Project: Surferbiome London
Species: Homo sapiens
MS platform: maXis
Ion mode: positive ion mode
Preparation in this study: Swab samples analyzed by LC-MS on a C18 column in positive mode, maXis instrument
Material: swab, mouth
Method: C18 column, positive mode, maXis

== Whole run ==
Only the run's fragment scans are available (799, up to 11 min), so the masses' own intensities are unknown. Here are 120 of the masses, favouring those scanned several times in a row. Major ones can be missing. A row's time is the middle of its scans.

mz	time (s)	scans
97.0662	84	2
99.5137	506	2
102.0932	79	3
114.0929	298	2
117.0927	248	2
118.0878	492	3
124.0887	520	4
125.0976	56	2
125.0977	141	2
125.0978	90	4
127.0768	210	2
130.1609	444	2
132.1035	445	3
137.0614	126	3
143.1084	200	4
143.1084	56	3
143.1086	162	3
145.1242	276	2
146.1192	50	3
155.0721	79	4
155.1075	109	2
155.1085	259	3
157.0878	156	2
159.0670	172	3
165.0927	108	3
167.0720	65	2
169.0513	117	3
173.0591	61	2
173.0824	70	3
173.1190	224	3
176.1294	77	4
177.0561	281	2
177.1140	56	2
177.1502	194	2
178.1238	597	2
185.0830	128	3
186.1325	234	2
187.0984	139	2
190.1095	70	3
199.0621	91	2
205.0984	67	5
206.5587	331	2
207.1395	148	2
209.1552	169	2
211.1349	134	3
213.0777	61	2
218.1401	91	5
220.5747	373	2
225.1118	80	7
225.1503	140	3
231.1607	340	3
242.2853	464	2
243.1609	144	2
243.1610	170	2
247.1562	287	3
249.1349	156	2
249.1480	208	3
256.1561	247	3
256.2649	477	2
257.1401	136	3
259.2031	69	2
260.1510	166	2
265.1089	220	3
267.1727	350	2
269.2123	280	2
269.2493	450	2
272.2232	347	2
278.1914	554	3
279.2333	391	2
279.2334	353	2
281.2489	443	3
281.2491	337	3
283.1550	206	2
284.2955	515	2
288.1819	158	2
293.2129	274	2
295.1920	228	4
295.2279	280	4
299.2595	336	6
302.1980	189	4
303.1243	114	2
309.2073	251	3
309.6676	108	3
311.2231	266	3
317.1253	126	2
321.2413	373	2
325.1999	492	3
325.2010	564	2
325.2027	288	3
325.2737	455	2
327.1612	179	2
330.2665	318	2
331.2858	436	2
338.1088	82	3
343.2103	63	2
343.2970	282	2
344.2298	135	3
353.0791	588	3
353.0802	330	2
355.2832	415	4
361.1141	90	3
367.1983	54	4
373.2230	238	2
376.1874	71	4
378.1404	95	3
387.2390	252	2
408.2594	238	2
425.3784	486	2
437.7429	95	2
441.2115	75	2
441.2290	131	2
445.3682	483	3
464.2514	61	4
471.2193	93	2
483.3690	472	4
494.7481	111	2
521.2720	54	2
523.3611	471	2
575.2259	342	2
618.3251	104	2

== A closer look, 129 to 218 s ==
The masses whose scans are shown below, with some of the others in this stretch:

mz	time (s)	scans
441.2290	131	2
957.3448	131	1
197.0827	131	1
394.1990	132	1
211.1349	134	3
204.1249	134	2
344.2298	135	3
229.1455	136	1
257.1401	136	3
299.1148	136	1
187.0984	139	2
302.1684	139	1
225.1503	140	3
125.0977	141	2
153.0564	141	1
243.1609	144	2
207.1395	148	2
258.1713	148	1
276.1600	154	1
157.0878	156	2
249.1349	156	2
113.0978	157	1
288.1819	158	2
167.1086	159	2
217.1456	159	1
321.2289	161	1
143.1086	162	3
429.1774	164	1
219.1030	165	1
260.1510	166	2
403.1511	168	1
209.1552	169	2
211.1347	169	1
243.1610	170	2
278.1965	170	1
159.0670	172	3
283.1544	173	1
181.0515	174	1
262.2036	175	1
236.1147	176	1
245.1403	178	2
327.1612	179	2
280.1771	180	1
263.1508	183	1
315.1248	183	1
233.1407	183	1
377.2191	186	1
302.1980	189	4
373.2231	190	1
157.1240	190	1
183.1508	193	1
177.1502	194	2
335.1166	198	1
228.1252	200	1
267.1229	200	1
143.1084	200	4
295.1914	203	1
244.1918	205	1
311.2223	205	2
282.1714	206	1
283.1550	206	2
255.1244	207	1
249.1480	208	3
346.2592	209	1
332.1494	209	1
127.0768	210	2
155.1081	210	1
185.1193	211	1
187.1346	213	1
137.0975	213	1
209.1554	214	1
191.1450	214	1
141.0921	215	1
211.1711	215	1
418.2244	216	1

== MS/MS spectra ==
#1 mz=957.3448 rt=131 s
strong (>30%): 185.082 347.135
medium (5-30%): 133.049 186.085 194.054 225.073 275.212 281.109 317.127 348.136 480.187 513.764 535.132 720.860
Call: Ion formula probably C40H61O26+. This ion alone may not settle the call.

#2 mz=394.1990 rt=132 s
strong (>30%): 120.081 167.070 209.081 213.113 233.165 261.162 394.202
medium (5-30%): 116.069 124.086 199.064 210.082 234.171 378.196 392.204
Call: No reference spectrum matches. No confident formula. Low-mass fragments fit 124.086 C6H10N3+, 120.081 C8H10N+, 116.069 C5H10NO2+. Often a marker: 120.081 (phenylalanine immonium); isomers are possible.

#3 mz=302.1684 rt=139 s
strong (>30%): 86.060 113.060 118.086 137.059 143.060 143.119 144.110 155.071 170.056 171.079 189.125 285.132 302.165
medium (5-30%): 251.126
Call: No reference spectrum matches. No confident formula. Low-mass fragments fit 143.060 C9H7N2+, 118.086 C5H12NO2+, 86.060 C4H8NO+.

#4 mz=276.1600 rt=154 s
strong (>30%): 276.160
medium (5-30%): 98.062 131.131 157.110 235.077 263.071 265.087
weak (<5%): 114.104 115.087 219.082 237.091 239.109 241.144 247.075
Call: Ion formula probably C16H22NO3+. The call may need more than this one scan.

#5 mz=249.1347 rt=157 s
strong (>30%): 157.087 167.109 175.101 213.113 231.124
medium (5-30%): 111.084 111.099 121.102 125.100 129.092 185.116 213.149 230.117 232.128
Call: Ion formula probably C11H21O6+. A better scan would help confirm this.

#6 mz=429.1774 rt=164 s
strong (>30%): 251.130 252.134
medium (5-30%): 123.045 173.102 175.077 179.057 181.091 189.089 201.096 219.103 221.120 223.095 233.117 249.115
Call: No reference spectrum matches. No confident formula. Low-mass fragments fit 173.102 C6H13N4O2+.

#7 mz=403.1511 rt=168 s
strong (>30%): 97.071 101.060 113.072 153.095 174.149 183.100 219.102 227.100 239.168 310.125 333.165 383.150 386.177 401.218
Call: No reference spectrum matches. No confident formula. Low-mass fragments fit 174.149 C9H20NO2+, 101.060 C5H9O2+.

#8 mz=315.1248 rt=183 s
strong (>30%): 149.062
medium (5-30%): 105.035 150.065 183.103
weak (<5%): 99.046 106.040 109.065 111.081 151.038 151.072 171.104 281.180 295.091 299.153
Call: Composition C18H19O5+; not identified further. A better scan would help confirm this. Much of the strong signal is not assigned to this ion.

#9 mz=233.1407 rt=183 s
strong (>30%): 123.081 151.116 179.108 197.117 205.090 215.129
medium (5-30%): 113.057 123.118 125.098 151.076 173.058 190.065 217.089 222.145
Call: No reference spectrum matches. No confident formula. Losses from the precursor: H2O to 215.129, 3 H2O to 179.108.

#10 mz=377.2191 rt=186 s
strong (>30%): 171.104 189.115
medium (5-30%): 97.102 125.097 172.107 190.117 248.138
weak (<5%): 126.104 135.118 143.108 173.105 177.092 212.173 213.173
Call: Ion formula probably C18H33O8+. This ion alone may not settle the call. Much of the strong signal is not assigned to this ion.

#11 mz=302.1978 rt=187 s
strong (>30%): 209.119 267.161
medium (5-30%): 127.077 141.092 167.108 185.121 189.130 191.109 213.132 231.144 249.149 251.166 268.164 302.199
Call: Composition C15H28NO5+; not identified further. A better scan would help confirm this.

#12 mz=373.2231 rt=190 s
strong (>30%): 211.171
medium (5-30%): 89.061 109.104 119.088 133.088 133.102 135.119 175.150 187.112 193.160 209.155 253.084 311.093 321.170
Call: Ion C19H33O7+, likely [M+H]+ of C19H32O7; structure open.

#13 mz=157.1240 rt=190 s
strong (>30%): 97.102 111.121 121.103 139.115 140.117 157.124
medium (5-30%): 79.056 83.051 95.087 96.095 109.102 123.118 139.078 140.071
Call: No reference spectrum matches. No confident formula. Losses from the precursor: 2 H2O to 121.103, C2H4O2 to 97.102.

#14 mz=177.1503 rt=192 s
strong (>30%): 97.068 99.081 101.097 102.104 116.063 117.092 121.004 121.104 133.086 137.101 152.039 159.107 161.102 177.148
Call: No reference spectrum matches. No confident formula. Low-mass fragments fit 133.086 C6H13O3+. Often a marker: 133.086 (polyethylene glycol unit); isomers are possible.

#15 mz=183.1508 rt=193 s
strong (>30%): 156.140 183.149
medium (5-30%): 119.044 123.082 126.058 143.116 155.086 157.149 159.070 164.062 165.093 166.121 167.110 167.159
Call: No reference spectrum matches. No confident formula. Losses from the precursor: HCN to 156.140.

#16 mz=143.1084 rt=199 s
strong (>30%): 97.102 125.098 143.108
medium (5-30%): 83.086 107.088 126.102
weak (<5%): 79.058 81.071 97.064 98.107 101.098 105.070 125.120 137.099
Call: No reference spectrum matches. No confident formula. Losses from the precursor: H2O to 125.098, CH2O2 to 97.102. Low-mass fragments fit 83.086 C6H11+.

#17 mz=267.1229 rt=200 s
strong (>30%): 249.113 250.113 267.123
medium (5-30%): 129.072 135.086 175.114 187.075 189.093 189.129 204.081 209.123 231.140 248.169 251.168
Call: Ion formula probably C14H19O5+.

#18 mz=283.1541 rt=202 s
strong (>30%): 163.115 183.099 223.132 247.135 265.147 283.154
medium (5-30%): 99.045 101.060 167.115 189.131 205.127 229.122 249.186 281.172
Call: Composition C15H23O5+; not identified further. Much of the strong signal is not assigned to this ion.

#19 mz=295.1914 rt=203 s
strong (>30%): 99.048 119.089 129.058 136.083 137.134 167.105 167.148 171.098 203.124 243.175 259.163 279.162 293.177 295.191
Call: Ion formula probably C17H27O4+. A better scan would help confirm this. Much of the strong signal is not assigned to this ion.

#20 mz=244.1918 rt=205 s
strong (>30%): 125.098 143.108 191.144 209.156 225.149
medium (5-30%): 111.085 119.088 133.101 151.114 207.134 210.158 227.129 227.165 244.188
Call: Ion formula probably C13H26NO3+. Much of the strong signal is not assigned to this ion.

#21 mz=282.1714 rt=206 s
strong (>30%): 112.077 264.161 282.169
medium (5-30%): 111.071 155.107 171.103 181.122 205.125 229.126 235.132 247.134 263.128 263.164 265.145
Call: Ion formula probably C15H24NO4+. A better scan would help confirm this.

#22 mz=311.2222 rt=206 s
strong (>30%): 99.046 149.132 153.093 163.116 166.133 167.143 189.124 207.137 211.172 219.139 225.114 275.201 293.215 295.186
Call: Ion C18H31O4+, likely [M+H]+ of C18H30O4; structure open. Much of the strong signal is not assigned to this ion.

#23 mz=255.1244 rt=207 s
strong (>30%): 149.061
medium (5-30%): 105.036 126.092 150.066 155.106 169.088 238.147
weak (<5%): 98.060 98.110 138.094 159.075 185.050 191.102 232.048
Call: Ion formula probably C13H19O5+. A better scan would help confirm this.

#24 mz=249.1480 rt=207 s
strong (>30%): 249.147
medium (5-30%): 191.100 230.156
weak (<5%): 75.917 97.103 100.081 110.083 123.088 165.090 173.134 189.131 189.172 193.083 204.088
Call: Ion formula probably C13H22NaO3+. A better scan would help confirm this.

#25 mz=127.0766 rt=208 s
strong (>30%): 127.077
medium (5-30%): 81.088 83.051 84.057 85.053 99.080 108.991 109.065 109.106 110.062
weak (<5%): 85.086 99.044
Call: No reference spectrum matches. No confident formula. Losses from the precursor: H2O to 109.065, CO to 99.080. Low-mass fragments fit 109.065 C7H9O+, 99.080 C6H11O+.

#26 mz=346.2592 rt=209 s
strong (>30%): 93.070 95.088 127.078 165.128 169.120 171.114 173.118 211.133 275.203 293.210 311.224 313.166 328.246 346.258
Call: Ion formula probably C18H36NO5+. Much of the strong signal is not assigned to this ion.

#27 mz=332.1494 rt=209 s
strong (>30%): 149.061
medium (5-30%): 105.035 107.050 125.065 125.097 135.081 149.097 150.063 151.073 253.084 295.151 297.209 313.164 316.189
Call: Composition C18H22NO5+; not identified further.

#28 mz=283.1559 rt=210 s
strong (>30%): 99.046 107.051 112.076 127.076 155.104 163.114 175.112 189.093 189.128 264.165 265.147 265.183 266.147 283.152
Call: Ion formula probably C15H23O5+. A better scan would help confirm this. Much of the strong signal is not assigned to this ion.

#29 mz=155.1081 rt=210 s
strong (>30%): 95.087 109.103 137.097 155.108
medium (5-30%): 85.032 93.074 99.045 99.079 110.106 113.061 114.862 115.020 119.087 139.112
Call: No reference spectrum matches. No confident formula. Losses from the precursor: H2O to 137.097, C3H6 to 113.061, CH2O2 to 109.103, C2H4O2 to 95.087.

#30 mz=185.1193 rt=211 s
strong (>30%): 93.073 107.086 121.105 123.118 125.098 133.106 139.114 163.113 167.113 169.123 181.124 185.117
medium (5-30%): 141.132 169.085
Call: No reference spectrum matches. No confident formula. Losses from the precursor: C2H4O2 to 125.098. Low-mass fragments fit 107.086 C8H11+.

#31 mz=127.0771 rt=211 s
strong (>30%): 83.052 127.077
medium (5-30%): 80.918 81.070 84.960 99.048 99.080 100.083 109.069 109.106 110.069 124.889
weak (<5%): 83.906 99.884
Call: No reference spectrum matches. No confident formula. Low-mass fragments fit 99.080 C6H11O+, 81.070 C6H9+.

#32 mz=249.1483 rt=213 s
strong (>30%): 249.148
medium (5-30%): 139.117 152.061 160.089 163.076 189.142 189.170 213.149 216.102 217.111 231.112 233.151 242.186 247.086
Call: Ion formula probably C15H21O3+.

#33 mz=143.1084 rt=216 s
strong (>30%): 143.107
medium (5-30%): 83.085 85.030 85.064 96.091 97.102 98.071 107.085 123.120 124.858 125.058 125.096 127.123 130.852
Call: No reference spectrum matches. No confident formula. Losses from the precursor: H2O to 125.096, CH2O2 to 97.102. Low-mass fragments fit 125.096 C8H13O+, 97.102 C7H13+.

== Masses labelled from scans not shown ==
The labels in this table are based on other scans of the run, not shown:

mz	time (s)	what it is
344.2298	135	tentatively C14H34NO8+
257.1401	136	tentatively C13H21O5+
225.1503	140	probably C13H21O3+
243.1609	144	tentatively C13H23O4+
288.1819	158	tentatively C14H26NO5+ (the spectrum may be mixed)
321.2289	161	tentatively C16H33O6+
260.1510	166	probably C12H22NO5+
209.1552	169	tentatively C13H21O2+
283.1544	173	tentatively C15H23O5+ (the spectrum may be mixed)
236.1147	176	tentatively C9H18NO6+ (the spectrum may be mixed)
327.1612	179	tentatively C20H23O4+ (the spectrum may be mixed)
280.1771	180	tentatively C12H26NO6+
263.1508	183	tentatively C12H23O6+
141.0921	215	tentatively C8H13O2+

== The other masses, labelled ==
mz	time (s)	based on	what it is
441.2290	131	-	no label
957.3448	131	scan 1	tentatively C40H61O26+
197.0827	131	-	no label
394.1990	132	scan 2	no label
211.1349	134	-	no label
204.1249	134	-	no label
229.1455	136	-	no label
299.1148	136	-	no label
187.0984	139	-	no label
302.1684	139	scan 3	no label
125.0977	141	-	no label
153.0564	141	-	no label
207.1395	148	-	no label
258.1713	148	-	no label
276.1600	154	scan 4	tentatively C16H22NO3+
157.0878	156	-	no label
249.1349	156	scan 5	tentatively C11H21O6+
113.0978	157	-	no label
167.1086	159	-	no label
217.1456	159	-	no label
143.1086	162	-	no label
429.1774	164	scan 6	no label
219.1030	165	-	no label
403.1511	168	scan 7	no label
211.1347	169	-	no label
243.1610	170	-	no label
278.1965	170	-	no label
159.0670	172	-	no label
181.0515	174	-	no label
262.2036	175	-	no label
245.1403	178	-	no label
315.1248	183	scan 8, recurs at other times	probably C18H19O5+ (the spectrum may be mixed) (perhaps background, or a peak's tail)
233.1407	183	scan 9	no label
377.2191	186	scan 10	tentatively C18H33O8+ (the spectrum may be mixed)
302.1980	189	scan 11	probably C15H28NO5+
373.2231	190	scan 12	probably C19H32O7 [M+H]+
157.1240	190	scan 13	no label
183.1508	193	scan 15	no label
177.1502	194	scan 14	no label
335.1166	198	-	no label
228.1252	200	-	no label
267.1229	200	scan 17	tentatively C14H19O5+
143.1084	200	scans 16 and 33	no label
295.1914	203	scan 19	tentatively C17H27O4+ (the spectrum may be mixed)
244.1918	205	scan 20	tentatively C13H26NO3+ (the spectrum may be mixed)
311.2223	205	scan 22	probably C18H30O4 [M+H]+ (the spectrum may be mixed)
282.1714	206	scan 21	tentatively C15H24NO4+
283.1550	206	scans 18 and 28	probably C15H23O5+ (the spectrum may be mixed)
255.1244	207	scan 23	tentatively C13H19O5+
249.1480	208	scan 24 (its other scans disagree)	tentatively C13H22NaO3+
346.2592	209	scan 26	tentatively C18H36NO5+ (the spectrum may be mixed)
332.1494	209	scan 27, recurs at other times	probably C18H22NO5+ (perhaps background, or a peak's tail)
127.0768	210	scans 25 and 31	no label
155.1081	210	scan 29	no label
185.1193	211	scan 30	no label
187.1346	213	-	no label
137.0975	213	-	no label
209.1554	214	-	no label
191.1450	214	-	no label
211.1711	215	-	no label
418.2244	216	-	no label